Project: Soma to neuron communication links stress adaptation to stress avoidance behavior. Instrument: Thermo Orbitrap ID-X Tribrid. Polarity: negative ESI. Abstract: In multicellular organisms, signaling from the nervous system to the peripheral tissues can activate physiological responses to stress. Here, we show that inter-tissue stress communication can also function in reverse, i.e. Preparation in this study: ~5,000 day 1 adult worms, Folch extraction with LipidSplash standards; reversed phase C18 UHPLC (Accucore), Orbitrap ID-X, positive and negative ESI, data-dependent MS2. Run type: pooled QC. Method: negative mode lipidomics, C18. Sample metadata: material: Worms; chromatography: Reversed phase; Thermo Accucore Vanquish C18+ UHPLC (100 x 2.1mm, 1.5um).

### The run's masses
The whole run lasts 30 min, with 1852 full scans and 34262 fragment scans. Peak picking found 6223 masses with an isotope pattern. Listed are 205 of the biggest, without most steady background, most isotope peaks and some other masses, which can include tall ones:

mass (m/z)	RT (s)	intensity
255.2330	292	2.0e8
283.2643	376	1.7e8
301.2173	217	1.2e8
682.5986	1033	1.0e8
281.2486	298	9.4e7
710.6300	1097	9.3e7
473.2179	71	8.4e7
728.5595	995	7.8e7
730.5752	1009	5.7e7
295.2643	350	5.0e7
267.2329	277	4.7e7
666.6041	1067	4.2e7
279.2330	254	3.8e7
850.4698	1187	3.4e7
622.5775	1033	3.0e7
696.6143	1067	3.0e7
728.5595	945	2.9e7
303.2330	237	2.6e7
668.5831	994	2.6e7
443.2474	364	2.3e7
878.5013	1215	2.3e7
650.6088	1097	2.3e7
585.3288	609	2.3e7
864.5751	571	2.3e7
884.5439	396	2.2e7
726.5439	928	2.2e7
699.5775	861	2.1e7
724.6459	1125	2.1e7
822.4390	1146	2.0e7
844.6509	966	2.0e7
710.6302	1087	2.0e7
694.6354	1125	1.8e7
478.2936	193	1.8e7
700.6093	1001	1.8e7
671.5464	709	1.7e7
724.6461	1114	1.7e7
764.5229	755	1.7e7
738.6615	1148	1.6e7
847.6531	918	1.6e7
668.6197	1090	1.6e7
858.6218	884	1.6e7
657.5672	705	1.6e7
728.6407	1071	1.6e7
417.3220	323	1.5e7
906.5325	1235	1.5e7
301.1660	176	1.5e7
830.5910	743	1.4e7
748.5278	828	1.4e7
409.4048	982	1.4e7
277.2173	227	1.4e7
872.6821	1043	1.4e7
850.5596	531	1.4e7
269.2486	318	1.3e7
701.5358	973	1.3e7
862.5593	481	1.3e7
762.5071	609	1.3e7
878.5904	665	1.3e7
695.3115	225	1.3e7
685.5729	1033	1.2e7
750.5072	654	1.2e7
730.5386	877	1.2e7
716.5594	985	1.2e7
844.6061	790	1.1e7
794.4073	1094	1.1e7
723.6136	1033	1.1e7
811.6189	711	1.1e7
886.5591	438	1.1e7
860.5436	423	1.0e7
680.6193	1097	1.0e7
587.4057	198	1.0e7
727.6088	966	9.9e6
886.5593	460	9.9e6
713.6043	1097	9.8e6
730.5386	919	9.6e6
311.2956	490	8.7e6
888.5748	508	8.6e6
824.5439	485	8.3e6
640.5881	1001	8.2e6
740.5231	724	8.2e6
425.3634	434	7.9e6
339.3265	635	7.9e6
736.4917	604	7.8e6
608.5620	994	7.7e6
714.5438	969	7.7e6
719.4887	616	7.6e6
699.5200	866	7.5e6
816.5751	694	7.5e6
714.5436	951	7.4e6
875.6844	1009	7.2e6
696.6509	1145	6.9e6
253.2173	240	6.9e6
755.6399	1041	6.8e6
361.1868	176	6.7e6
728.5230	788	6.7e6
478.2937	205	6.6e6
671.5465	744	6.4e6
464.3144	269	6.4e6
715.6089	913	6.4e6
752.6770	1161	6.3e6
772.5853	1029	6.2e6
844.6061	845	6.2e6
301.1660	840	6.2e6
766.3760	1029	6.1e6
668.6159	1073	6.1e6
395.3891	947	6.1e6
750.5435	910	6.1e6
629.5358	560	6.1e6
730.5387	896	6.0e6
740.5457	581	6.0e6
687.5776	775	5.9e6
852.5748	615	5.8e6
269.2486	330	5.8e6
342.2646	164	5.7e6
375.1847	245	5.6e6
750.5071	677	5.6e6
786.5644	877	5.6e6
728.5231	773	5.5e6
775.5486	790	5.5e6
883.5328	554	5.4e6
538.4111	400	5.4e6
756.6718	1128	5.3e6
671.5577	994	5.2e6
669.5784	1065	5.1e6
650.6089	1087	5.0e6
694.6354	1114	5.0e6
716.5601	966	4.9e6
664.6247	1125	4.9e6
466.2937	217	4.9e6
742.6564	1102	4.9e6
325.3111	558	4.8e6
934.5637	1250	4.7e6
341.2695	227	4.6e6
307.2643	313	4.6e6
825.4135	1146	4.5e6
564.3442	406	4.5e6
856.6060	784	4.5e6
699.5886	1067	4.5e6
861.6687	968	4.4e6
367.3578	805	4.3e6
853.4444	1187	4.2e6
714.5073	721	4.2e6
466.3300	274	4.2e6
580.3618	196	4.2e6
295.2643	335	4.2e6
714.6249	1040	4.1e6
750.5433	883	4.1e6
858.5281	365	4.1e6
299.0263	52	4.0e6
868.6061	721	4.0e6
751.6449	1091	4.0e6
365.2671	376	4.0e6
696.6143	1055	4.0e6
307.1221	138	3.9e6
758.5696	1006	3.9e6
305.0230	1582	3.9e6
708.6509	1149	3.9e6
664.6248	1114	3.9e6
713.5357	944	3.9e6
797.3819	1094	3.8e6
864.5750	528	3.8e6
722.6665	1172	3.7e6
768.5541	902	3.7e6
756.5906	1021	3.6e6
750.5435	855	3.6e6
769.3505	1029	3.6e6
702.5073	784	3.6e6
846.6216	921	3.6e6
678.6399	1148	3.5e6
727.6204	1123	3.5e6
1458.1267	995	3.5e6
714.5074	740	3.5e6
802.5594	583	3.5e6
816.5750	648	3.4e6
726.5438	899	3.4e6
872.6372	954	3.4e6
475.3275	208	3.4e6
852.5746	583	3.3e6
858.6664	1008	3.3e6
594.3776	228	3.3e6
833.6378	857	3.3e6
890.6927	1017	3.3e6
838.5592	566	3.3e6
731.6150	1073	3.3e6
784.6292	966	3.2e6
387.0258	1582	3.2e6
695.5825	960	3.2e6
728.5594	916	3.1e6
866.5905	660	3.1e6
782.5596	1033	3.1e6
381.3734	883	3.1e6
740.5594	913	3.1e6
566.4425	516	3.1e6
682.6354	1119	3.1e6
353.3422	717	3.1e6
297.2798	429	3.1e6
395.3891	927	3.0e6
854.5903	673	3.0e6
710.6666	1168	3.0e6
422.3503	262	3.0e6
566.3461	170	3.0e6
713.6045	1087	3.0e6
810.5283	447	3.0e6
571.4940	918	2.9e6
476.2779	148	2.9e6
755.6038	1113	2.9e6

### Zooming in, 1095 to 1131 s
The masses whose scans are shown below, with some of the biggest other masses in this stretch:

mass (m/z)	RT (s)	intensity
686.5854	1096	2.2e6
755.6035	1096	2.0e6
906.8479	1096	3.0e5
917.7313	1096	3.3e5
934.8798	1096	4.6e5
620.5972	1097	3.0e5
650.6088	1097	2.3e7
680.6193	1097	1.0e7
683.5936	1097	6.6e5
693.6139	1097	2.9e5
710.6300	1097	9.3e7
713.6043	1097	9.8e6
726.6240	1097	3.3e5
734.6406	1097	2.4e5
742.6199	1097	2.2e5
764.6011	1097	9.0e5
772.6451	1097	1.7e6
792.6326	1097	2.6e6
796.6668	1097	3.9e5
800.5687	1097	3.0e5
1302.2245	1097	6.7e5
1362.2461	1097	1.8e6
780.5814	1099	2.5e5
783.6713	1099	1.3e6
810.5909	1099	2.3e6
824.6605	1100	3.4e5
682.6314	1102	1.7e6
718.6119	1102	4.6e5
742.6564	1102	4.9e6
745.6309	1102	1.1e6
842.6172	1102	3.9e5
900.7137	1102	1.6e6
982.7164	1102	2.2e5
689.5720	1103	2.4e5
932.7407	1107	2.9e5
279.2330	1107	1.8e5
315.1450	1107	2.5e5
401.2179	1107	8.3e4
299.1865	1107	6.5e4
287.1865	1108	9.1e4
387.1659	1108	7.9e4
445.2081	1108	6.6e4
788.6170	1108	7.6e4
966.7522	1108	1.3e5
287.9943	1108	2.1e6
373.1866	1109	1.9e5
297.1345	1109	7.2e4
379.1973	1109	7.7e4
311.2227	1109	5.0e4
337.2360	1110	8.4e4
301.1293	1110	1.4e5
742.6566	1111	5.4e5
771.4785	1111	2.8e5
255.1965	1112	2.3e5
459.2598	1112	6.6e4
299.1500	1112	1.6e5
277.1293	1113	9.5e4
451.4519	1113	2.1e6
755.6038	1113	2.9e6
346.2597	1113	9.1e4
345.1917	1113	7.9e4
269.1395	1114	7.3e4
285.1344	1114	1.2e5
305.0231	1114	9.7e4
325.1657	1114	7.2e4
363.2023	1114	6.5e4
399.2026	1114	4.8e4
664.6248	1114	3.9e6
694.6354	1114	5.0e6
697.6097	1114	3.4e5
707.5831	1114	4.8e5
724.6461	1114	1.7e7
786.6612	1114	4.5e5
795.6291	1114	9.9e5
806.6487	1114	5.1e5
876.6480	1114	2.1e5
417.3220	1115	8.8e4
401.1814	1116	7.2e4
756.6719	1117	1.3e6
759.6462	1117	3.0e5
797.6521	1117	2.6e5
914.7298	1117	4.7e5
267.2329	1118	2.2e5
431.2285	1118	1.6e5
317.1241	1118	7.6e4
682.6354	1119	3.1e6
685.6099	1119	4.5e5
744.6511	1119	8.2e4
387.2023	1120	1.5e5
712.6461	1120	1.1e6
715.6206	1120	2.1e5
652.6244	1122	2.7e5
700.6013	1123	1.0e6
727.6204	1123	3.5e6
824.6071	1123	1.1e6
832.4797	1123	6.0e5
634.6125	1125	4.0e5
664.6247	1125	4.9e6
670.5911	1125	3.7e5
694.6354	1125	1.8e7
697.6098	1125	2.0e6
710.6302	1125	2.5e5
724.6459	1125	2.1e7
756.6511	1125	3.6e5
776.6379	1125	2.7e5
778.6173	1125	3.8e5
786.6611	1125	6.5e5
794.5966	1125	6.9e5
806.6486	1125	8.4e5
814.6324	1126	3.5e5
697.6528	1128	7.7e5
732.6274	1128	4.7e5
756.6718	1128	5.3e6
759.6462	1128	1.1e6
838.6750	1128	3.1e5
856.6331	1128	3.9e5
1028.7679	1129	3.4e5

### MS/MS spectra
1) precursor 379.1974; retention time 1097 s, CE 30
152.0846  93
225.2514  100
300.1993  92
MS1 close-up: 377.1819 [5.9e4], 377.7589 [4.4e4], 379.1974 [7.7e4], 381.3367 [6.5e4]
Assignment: Ion formula probably C17H31O9-. Another ion of the same compound would help confirm this. Much of the strong signal is not assigned to this ion.

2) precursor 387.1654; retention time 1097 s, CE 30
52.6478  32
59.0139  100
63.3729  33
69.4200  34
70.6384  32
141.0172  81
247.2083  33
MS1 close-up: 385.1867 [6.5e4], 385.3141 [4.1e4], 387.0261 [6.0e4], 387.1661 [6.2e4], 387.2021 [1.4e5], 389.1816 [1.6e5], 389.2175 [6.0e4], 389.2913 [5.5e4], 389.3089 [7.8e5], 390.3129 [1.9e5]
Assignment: Ion formula probably C18H27O9-. Much of the strong signal is not assigned to this ion. The spectrum may be mixed.

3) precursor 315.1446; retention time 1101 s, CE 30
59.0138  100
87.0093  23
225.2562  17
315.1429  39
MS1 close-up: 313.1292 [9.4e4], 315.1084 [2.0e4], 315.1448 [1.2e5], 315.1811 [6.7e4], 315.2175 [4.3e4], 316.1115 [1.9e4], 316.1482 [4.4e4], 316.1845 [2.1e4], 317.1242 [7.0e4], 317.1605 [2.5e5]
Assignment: Ion formula probably C15H23O7-. The spectrum may be mixed.
Peak formulas, by exact mass:
  315.1429 C15H23O7- precursor
  87.0093 C3H3O3-
  59.0138 C2H3O2-

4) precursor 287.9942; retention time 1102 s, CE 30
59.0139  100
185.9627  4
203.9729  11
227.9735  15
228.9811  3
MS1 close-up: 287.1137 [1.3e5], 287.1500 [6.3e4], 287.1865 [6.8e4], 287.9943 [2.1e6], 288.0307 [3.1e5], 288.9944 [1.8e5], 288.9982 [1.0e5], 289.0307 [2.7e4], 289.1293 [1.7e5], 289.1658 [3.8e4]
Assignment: Neutral losses: C2H4O2 to 227.9735. Candidate ion formulas, none certain: C8H8N3O5P2-, score 0.63; C6H11NO8PS-, score 0.18. If right, neutral C8H9N3O5P2, [M-H]-. Under C8H8N3O5P2-: fragment formulas: 227.9735 C6H4N3O3P2-, 203.9729 C4H4N3O3P2-, 59.0139 C2H3O2-. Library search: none.

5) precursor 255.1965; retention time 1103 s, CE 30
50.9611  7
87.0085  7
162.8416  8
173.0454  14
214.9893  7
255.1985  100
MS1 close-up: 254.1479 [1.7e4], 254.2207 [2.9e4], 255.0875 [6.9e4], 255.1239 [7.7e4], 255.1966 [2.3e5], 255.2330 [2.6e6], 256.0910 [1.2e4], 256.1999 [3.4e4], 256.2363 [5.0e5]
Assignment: Ion formula probably C15H27O3-. This scan alone may not settle the call. The spectrum may be mixed.

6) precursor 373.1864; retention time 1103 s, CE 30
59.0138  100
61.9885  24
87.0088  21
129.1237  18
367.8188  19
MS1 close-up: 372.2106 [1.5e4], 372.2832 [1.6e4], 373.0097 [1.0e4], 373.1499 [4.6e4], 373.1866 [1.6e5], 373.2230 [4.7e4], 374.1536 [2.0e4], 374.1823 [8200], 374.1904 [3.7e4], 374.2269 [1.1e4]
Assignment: Ion formula probably C18H29O8-.
Peak formulas, by exact mass:
  87.0088 C3H3O3-
  59.0138 C2H3O2-

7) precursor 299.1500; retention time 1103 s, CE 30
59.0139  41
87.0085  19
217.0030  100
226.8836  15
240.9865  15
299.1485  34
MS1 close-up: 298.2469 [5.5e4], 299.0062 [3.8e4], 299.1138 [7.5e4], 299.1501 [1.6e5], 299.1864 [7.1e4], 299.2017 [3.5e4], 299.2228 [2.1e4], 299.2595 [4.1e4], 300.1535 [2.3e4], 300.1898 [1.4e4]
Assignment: Ion formula C15H23O6-; adduct and structure open. Another ion of the same compound would help confirm this. The spectrum may be mixed.

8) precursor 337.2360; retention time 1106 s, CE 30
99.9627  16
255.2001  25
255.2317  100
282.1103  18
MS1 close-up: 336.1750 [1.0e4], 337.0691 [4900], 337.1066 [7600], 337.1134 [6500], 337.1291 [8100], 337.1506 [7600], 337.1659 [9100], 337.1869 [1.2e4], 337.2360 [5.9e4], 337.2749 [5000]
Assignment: Ion formula probably C18H34NaO4-. Another ion of the same compound would help confirm this. The spectrum may be mixed.

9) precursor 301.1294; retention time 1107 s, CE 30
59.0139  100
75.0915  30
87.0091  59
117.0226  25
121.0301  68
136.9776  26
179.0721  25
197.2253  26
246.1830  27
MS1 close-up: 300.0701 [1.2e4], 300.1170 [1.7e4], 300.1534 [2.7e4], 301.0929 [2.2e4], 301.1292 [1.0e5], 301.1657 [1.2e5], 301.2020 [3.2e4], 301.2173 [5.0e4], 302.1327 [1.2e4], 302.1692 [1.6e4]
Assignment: Ion formula probably C14H21O7-. The spectrum may be mixed.
Peak formulas, by exact mass:
  179.0721 C10H11O3-
  121.0301 C7H5O2-
  87.0091 C3H3O3-
  59.0139 C2H3O2-

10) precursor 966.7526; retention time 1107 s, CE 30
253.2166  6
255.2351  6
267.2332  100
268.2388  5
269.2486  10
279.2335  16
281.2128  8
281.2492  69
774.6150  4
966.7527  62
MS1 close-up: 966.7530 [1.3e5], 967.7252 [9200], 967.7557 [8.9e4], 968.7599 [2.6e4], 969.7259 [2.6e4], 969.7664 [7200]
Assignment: C56H105NO9P-; most likely C56H106NO9P as [M-H]-. No structure assigned. Class: Glycerophospholipids.
Peak formulas, by exact mass:
  966.7527 C56H105NO9P- precursor
  281.2492 C18H33O2-
  281.2128 C17H29O3-
  279.2335 C18H31O2-
  269.2486 C17H33O2-
  267.2332 C17H31O2-
  253.2166 C16H29O2-
Chance of each structure for C56H106NO9P [M-H]-:
  CCCCCCCC=CCCCCCCCC(=O)OCC(COP(=O)(O)OCCNC(=O)CCCCCCCCCCCCCCC)OC(=O)CCCCCCCC=CCCCCCCCC (in silico) 6%
  CCCCCCCCC=CCCCCCCCC(=O)NCCOP(=O)(O)OCC(COC(=O)CCCCCCCC=CCCCCCCCC)OC(=O)CCCCCCCCCCCCCC 5%
  CCCCCC=CCC=CCCCCCCCC(=O)OCC(COP(=O)(O)OCCNC(=O)CCCCCCCCCCCCCCC)OC(=O)CCCCCCCCCCCCCCCC 3%
  something else 86%

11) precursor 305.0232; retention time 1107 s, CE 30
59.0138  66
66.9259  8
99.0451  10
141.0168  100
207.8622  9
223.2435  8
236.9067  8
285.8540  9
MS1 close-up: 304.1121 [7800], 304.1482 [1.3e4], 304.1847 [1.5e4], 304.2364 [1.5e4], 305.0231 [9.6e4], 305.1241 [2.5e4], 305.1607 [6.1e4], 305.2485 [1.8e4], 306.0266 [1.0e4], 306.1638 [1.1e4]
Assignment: Reads as salt cluster ion (C8H12O8Na3-). The spectrum may be mixed.

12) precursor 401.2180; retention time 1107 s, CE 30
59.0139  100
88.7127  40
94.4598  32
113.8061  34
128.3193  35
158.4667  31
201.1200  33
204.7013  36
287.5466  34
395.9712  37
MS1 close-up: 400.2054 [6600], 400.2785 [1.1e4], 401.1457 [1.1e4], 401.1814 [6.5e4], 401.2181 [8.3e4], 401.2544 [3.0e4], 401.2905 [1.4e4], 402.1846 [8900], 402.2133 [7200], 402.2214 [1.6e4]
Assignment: Ion formula probably C20H33O8-. Much of the strong signal is not assigned to this ion. The spectrum may be mixed.

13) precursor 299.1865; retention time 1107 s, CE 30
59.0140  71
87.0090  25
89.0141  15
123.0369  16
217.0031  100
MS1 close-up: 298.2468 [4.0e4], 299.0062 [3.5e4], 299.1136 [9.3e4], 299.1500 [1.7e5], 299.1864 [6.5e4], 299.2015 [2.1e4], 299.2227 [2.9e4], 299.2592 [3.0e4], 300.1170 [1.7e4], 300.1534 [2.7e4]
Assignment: Formula: undetermined. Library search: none. The spectrum may be mixed.

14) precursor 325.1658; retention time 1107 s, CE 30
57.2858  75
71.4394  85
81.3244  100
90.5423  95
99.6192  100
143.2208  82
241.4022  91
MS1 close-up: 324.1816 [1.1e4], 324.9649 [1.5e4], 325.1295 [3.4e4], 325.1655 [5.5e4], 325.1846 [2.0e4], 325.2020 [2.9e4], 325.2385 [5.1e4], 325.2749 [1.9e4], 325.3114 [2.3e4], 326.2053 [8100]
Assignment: Ion formula probably C17H25O6-. This scan alone may not settle the call. Much of the strong signal is not assigned to this ion. The spectrum may be mixed.

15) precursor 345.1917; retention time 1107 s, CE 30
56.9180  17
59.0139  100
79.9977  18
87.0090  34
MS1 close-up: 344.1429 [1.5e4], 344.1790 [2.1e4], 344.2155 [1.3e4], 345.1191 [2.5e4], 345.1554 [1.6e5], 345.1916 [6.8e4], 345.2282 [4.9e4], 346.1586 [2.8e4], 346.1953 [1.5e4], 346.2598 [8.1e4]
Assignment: Ion formula probably C17H29O7-. The spectrum may be mixed.
Peak formulas, by exact mass:
  87.0090 C3H3O3-
  59.0139 C2H3O2-

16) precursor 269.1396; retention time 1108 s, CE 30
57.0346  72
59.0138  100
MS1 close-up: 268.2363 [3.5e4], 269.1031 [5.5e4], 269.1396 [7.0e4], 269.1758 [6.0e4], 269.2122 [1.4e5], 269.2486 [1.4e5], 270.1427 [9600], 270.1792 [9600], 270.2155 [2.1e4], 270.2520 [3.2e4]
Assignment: Ion formula probably C14H21O5-. This scan alone may not settle the call. The spectrum may be mixed.
Peak formulas, by exact mass:
  59.0138 C2H3O2-
  57.0346 C3H5O-

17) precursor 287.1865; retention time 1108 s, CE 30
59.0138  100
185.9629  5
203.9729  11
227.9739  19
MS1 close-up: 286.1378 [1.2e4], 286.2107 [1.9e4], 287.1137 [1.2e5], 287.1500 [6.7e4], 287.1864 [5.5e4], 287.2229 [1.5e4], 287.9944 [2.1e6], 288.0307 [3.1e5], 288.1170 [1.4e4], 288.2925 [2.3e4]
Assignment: Ion formula probably C15H27O5-. Another ion of the same compound would help confirm this. The spectrum may be mixed.
Peak formulas, by exact mass:
  59.0138 C2H3O2-

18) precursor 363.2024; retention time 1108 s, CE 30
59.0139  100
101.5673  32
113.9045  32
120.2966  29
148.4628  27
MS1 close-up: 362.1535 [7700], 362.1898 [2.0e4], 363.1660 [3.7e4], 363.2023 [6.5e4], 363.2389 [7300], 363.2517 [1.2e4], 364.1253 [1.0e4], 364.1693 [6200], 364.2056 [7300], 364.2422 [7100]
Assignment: Ion formula C17H31O8-; adduct and structure open. This scan alone may not settle the call. Much of the strong signal is not assigned to this ion.

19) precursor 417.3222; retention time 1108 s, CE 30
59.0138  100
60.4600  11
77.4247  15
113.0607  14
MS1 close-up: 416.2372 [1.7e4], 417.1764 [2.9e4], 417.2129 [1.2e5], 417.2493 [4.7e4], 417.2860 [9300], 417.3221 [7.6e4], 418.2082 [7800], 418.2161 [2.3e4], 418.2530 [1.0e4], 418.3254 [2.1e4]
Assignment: Ion formula probably C23H45O6-. The spectrum may be mixed.
Peak formulas, by exact mass:
  113.0607 C6H9O2-
  59.0138 C2H3O2-

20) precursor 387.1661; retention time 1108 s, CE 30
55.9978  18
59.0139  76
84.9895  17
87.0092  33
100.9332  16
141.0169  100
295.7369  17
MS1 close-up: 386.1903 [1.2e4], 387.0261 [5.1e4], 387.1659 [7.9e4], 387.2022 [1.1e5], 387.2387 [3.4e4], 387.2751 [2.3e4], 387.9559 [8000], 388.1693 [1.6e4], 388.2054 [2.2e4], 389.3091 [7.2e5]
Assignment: Ion formula probably C18H27O9-. This scan alone may not settle the call. Much of the strong signal is not assigned to this ion. The spectrum may be mixed.

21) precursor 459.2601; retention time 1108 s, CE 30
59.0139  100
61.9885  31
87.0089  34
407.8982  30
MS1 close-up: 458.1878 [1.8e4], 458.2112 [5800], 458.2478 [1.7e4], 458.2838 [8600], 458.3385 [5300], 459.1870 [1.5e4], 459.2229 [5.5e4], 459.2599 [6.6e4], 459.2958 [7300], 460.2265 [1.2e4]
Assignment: Ion formula probably C23H39O9-. This scan alone may not settle the call. The spectrum may be mixed.
Peak formulas, by exact mass:
  87.0089 C3H3O3-
  59.0139 C2H3O2-

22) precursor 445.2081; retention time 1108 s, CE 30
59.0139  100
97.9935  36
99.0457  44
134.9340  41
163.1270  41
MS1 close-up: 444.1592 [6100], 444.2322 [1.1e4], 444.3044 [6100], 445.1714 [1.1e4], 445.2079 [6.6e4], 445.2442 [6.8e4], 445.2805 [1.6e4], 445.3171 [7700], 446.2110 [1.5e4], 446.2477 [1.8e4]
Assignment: Ion formula probably C21H33O10-. This scan alone may not settle the call. The spectrum may be mixed.
Peak formulas, by exact mass:
  99.0457 C5H7O2-
  59.0139 C2H3O2-

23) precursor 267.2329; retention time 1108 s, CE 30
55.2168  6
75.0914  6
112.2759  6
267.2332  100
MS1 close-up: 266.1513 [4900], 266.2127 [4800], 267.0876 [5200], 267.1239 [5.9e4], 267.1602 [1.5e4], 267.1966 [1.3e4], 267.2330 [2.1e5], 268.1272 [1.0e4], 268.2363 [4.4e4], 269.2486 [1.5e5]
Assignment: Ion formula probably C17H31O2-. Another ion of the same compound would help confirm this.

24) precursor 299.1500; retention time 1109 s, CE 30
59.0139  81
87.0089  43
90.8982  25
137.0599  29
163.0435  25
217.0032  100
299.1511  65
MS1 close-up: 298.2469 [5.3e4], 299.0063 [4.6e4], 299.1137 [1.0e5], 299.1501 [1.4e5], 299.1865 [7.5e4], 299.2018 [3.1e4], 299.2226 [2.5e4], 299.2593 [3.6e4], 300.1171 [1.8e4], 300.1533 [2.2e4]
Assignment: Ion formula probably C15H23O6-. Another ion of the same compound would help confirm this. The spectrum may be mixed.
Peak formulas, by exact mass:
  299.1511 C15H23O6- precursor
  137.0599 C8H9O2-
  87.0089 C3H3O3-
  59.0139 C2H3O2-

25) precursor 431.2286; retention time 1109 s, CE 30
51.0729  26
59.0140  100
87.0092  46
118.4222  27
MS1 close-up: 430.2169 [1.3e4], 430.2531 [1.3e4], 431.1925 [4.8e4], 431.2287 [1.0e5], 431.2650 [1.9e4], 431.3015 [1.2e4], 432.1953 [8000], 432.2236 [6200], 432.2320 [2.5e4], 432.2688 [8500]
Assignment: Ion formula C21H35O9-; adduct and structure open. This scan alone may not settle the call.
Peak formulas, by exact mass:
  87.0092 C3H3O3-
  59.0140 C2H3O2-

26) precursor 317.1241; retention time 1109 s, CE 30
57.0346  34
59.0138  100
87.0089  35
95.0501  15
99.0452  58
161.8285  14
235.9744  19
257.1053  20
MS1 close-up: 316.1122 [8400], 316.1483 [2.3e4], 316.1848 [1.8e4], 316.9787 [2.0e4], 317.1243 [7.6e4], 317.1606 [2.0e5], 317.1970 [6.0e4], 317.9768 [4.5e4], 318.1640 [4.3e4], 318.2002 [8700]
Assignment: Ion formula probably C14H21O8-. The spectrum may be mixed.
Peak formulas, by exact mass:
  99.0452 C5H7O2-
  95.0501 C6H7O-
  87.0089 C3H3O3-
  59.0138 C2H3O2-
  57.0346 C3H5O-

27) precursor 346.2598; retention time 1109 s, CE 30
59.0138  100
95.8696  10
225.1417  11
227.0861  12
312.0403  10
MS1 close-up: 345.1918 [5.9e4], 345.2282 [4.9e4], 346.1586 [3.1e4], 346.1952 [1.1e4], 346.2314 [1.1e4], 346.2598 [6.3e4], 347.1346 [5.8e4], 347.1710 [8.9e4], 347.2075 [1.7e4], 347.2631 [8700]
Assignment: Ion formula probably C18H36NO5-.
Peak formulas, by exact mass:
  59.0138 C2H3O2-

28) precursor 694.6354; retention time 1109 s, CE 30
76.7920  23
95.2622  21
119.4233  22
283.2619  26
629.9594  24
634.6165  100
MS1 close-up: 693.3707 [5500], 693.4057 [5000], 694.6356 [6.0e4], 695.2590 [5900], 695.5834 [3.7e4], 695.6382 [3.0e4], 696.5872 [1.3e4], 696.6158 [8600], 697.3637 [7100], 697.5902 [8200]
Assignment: Ion formula probably C43H84NO5-.

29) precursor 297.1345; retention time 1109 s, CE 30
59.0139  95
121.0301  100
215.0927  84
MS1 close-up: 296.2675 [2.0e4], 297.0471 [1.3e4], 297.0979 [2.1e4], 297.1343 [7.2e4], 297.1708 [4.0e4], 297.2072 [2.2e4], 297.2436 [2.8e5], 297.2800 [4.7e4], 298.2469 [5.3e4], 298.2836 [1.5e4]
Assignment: Ion formula probably C15H21O6-. This scan alone may not settle the call. The spectrum may be mixed.
Peak formulas, by exact mass:
  215.0927 C10H15O5- (loss of C5H6O)
  121.0301 C7H5O2-
  59.0139 C2H3O2-

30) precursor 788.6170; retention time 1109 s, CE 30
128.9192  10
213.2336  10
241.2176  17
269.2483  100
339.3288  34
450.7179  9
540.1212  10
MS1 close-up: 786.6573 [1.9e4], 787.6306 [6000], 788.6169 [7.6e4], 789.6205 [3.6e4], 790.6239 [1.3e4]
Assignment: Tentatively the lipid PE 39:0 (C44H88NO8P, [M-H]-). This scan alone may not settle the call.
Peak formulas, by exact mass:
  269.2483 C17H33O2-
  241.2176 C15H29O2-

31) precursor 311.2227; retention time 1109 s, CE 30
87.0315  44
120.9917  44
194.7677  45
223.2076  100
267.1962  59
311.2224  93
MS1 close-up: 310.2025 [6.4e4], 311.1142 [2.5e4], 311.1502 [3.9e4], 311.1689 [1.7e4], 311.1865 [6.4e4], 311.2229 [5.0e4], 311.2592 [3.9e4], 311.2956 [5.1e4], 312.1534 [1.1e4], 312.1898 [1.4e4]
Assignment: Ion formula probably C18H31O4-. The spectrum may be mixed.
Peak formulas, by exact mass:
  311.2224 C18H31O4- precursor
  267.1962 C16H27O3- (loss of C2H4O)
  223.2076 C15H27O- (loss of C3H4O3)

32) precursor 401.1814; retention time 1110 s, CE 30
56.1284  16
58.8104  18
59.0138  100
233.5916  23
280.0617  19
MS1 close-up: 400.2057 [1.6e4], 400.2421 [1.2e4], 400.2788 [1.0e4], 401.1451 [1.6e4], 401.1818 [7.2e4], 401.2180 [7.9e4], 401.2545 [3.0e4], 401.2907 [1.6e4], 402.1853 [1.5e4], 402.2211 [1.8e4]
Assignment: Ion formula C19H29O9-; adduct and structure open. This scan alone may not settle the call. The spectrum may be mixed.
Peak formulas, by exact mass:
  59.0138 C2H3O2-

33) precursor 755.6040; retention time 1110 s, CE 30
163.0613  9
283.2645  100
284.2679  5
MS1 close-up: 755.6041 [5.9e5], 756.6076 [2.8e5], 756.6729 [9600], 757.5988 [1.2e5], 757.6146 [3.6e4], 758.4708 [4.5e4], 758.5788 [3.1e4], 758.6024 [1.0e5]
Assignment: Ion formula probably C44H83O9-. This scan alone may not settle the call.
Peak formulas, by exact mass:
  283.2645 C18H35O2-
  163.0613 C6H11O5-

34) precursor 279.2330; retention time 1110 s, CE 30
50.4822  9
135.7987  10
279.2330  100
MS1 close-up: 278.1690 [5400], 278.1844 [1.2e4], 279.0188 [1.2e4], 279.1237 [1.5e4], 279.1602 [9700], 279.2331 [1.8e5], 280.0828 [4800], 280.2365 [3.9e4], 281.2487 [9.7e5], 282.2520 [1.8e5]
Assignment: Ion formula probably C18H31O2-. May be an in-source fragment.

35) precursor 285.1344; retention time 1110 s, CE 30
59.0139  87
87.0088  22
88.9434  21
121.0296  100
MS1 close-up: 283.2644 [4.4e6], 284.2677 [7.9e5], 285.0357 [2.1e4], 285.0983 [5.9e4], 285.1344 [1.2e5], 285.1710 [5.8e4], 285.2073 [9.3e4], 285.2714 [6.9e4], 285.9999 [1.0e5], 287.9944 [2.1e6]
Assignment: Ion formula C14H21O6-; adduct and structure open.
Peak formulas, by exact mass:
  121.0296 C7H5O2-
  87.0088 C3H3O3-
  59.0139 C2H3O2-

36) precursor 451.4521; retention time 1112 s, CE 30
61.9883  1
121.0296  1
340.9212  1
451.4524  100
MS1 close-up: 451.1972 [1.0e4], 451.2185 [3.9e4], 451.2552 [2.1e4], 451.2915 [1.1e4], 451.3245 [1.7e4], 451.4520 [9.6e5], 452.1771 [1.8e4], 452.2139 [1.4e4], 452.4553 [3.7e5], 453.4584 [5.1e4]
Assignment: Ion formula C30H59O2-; adduct and structure open. This scan alone may not settle the call.

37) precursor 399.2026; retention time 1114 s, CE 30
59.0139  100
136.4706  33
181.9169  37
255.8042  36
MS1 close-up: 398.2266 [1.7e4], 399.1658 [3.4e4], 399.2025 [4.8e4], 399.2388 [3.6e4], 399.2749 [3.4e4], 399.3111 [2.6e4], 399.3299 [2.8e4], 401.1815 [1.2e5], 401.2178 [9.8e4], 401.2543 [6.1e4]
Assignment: Ion formula probably C20H31O8-. This scan alone may not settle the call. Much of the strong signal is not assigned to this ion. The spectrum may be mixed.

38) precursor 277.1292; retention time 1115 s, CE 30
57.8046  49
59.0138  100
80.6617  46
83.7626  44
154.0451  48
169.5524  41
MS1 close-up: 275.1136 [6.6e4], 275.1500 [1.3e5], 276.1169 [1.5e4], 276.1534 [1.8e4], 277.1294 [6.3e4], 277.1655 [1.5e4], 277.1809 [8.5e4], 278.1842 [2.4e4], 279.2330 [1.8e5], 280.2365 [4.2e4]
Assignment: Ion formula probably C12H21O7-. This scan alone may not settle the call. The spectrum may be mixed.

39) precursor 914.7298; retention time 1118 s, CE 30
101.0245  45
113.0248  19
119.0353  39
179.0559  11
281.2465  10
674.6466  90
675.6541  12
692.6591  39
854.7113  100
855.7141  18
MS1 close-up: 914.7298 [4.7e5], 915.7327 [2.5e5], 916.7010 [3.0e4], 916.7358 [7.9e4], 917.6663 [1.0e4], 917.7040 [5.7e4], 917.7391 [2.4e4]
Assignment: C52H100NO11-; most likely C50H97NO9 as [M+CH3COO]-. No structure assigned. Class: Sphingolipids.
Peak formulas, by exact mass:
  854.7113 C50H96NO9- (loss of C2H4O2)
  674.6466 C44H84NO3-
  179.0559 C6H11O6-
  119.0353 C4H7O4-
  113.0248 C5H5O3-
  101.0245 C4H5O3-

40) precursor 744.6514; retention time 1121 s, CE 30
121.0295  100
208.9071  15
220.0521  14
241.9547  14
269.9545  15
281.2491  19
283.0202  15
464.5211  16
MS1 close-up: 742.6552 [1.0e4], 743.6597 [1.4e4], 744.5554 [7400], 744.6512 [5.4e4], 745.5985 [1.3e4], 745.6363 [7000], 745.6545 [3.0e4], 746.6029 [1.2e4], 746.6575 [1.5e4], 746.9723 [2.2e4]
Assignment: Tentatively the lipid Cer 42:0;O4 (C42H85NO5, [M+CH3COO]-). What was isolated is the M+2 isotope of that ion.

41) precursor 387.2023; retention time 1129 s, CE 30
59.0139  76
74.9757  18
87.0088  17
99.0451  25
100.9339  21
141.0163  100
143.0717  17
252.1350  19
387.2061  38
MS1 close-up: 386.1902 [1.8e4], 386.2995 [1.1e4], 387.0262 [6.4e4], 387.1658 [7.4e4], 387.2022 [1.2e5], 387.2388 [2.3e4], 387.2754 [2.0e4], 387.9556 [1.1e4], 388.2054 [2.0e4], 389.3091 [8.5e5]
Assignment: Ion formula probably C19H31O8-. This scan alone may not settle the call. The spectrum may be mixed.

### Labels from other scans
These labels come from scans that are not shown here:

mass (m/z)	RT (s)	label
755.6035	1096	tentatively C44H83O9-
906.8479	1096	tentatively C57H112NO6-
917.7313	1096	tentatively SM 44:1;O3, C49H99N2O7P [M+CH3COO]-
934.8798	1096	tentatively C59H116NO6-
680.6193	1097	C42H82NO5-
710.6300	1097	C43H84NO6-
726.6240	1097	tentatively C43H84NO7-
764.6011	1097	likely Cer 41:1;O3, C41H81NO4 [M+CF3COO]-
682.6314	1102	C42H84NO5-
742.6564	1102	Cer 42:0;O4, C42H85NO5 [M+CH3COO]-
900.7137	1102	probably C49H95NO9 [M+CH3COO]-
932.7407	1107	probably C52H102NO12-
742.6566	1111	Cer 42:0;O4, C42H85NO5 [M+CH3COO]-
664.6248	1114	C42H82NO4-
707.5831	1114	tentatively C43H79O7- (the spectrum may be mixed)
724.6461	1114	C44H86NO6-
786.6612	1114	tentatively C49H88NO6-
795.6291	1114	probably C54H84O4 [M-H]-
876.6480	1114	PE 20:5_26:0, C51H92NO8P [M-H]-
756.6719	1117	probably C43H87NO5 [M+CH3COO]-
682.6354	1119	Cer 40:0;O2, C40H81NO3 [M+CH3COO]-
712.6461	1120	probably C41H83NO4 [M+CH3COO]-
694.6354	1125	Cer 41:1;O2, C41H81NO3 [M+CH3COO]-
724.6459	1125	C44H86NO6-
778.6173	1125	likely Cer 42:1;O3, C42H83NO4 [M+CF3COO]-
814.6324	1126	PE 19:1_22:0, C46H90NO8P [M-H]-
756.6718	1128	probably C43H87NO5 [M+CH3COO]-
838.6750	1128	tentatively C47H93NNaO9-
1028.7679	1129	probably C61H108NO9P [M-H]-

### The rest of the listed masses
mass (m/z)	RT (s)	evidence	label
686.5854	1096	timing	probably [M+Cl]- of the molecule that gives 764.6011 (likely Cer 41:1;O3)
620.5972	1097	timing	probably [M-H]- of the molecule that gives 680.6193 (C40H79NO3)
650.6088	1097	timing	probably [M-H]- of the molecule that gives 764.6011 (likely Cer 41:1;O3)
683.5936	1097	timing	probably [M+NO3]- of the molecule that gives 680.6193 (C40H79NO3)
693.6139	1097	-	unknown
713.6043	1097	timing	probably [M+NO3]- of the molecule that gives 764.6011 (likely Cer 41:1;O3)
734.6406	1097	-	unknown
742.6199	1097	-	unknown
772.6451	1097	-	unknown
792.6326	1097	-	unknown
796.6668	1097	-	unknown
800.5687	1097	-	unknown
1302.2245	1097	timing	probably [2M-H]- of the molecule that gives 764.6011 (likely Cer 41:1;O3)
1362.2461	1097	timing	probably [2M-H]- of the molecule that gives 726.6240 (tentatively C42H83NO5)
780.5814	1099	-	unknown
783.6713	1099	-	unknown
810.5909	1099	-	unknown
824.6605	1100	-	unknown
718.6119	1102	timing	probably [M+Cl]- of the molecule that gives 742.6564 (Cer 42:0;O4)
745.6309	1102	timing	probably [M+NO3]- of the molecule that gives 742.6564 (Cer 42:0;O4)
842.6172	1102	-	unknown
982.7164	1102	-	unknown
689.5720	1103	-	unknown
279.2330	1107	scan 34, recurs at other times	tentatively C18H31O2- (perhaps background, or a peak's tail)
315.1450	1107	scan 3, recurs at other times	tentatively C15H23O7- (the spectrum may be mixed) (perhaps background, or a peak's tail)
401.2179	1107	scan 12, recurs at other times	tentatively C20H33O8- (the spectrum may be mixed) (perhaps background, or a peak's tail)
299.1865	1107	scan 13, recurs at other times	unknown (perhaps background, or a peak's tail)
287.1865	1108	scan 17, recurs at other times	tentatively C15H27O5- (the spectrum may be mixed) (perhaps background, or a peak's tail)
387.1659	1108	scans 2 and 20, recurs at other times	tentatively C18H27O9- (the spectrum may be mixed) (perhaps background, or a peak's tail)
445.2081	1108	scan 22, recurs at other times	tentatively C21H33O10- (the spectrum may be mixed) (perhaps background, or a peak's tail)
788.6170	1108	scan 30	tentatively PE 39:0, C44H88NO8P [M-H]-
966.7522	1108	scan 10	probably C56H106NO9P [M-H]-
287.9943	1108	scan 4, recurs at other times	unknown (perhaps background, or a peak's tail)
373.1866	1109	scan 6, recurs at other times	tentatively C18H29O8- (perhaps background, or a peak's tail)
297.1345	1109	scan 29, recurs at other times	tentatively C15H21O6- (the spectrum may be mixed) (perhaps background, or a peak's tail)
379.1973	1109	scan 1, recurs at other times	tentatively C17H31O9- (the spectrum may be mixed) (perhaps background, or a peak's tail)
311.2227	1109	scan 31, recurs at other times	tentatively C18H31O4- (the spectrum may be mixed) (perhaps background, or a peak's tail)
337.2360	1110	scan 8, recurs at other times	tentatively C18H34NaO4- (the spectrum may be mixed) (perhaps background, or a peak's tail)
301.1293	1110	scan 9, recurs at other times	tentatively C14H21O7- (the spectrum may be mixed) (perhaps background, or a peak's tail)
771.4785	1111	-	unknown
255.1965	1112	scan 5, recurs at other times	tentatively C15H27O3- (the spectrum may be mixed) (perhaps background, or a peak's tail)
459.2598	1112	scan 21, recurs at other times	tentatively C23H39O9- (the spectrum may be mixed) (perhaps background, or a peak's tail)
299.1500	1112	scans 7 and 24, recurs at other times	probably C15H23O6- (the spectrum may be mixed) (perhaps background, or a peak's tail)
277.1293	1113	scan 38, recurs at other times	tentatively C12H21O7- (the spectrum may be mixed) (perhaps background, or a peak's tail)
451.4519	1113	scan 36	probably C30H59O2-
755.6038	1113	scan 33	tentatively C44H83O9-
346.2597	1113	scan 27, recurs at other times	tentatively C18H36NO5- (perhaps background, or a peak's tail)
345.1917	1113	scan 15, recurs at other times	tentatively C17H29O7- (the spectrum may be mixed) (perhaps background, or a peak's tail)
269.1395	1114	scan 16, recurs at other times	tentatively C14H21O5- (the spectrum may be mixed) (perhaps background, or a peak's tail)
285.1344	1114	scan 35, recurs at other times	C14H21O6- (perhaps background, or a peak's tail)
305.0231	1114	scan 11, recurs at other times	probably a salt cluster ion (perhaps background, or a peak's tail)
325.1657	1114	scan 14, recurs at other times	tentatively C17H25O6- (the spectrum may be mixed) (perhaps background, or a peak's tail)
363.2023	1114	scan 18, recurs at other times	probably C17H31O8- (the spectrum may be mixed) (perhaps background, or a peak's tail)
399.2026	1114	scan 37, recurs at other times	tentatively C20H31O8- (the spectrum may be mixed) (perhaps background, or a peak's tail)
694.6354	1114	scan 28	tentatively C43H84NO5-
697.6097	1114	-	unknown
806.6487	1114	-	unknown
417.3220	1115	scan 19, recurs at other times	tentatively C23H45O6- (the spectrum may be mixed) (perhaps background, or a peak's tail)
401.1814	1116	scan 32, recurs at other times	probably C19H29O9- (the spectrum may be mixed) (perhaps background, or a peak's tail)
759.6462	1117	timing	probably [M+NO3]- of the molecule that gives 756.6719 (C43H87NO5)
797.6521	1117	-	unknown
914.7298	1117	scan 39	probably C50H97NO9 [M+CH3COO]-
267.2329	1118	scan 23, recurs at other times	tentatively C17H31O2- (perhaps background, or a peak's tail)
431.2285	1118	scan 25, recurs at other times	probably C21H35O9- (perhaps background, or a peak's tail)
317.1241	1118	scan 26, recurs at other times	tentatively C14H21O8- (the spectrum may be mixed) (perhaps background, or a peak's tail)
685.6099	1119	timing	probably [M+NO3]- of the molecule that gives 682.6354 (Cer 40:0;O2)
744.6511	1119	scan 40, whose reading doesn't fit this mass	unknown
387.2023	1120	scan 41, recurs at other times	tentatively C19H31O8- (the spectrum may be mixed) (perhaps background, or a peak's tail)
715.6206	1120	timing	probably [M+NO3]- of the molecule that gives 712.6461 (C41H83NO4)
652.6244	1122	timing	probably [M-H]- of the molecule that gives 712.6461 (C41H83NO4)
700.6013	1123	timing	probably [M+Cl]- of the molecule that gives 778.6173 (likely Cer 42:1;O3)
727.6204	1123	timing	probably [M+NO3]- of the molecule that gives 778.6173 (likely Cer 42:1;O3)
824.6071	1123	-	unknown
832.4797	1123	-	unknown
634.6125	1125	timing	probably [M-H]- of the molecule that gives 694.6354 (Cer 41:1;O2)
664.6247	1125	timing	probably [M-H]- of the molecule that gives 778.6173 (likely Cer 42:1;O3)
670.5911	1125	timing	probably [M+Cl]- of the molecule that gives 694.6354 (Cer 41:1;O2)
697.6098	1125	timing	probably [M+NO3]- of the molecule that gives 694.6354 (Cer 41:1;O2)
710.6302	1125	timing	probably [M+HCOO]- of the molecule that gives 778.6173 (likely Cer 42:1;O3)
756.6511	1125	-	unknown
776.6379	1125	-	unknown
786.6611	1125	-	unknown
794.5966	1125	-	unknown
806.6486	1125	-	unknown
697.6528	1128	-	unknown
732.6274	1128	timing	probably [M+Cl]- of the molecule that gives 756.6718 (C43H87NO5)
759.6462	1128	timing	probably [M+NO3]- of the molecule that gives 756.6718 (C43H87NO5)
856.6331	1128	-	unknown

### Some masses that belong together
- At 1097 s, 5 masses probably come from one molecule, likely Cer 41:1;O3 (C41H81NO4): 764.6011 [M+CF3COO]-, 650.6088 [M-H]-, 686.5854 [M+Cl]-, 713.6043 [M+NO3]- and 1302.2245 [2M-H]-.
- At 1097 s, 3 masses probably come from one molecule, C40H79NO3: 680.6193 [M+CH3COO]-, 620.5972 [M-H]- and 683.5936 [M+NO3]-.
- At 1097 s, 2 masses probably come from one molecule, C42H83NO5: 726.6240 [M+HCOO]- and 1362.2461 [2M-H]-.
- At 1102 s, 3 masses probably come from one molecule, Cer 42:0;O4 (C42H85NO5): 742.6564 [M+CH3COO]-, 718.6119 [M+Cl]- and 745.6309 [M+NO3]-.
- At 1117 s, 2 masses probably come from one molecule, C43H87NO5: 756.6719 [M+CH3COO]- and 759.6462 [M+NO3]-.
- At 1119 s, 2 masses probably come from one molecule, Cer 40:0;O2 (C40H81NO3): 682.6354 [M+CH3COO]- and 685.6099 [M+NO3]-.
- At 1120 s, 3 masses probably come from one molecule, C41H83NO4: 712.6461 [M+CH3COO]-, 652.6244 [M-H]- and 715.6206 [M+NO3]-.
- At 1125 s, 4 masses probably come from one molecule, Cer 41:1;O2 (C41H81NO3): 694.6354 [M+CH3COO]-, 634.6125 [M-H]-, 670.5911 [M+Cl]- and 697.6098 [M+NO3]-.
- At 1125 s, 5 masses probably come from one molecule, likely Cer 42:1;O3 (C42H83NO4): 778.6173 [M+CF3COO]-, 664.6247 [M-H]-, 710.6302 [M+HCOO]-, 700.6013 [M+Cl]- and 727.6204 [M+NO3]-.
- At 1128 s, 3 masses probably come from one molecule, C43H87NO5: 756.6718 [M+CH3COO]-, 732.6274 [M+Cl]- and 759.6462 [M+NO3]-.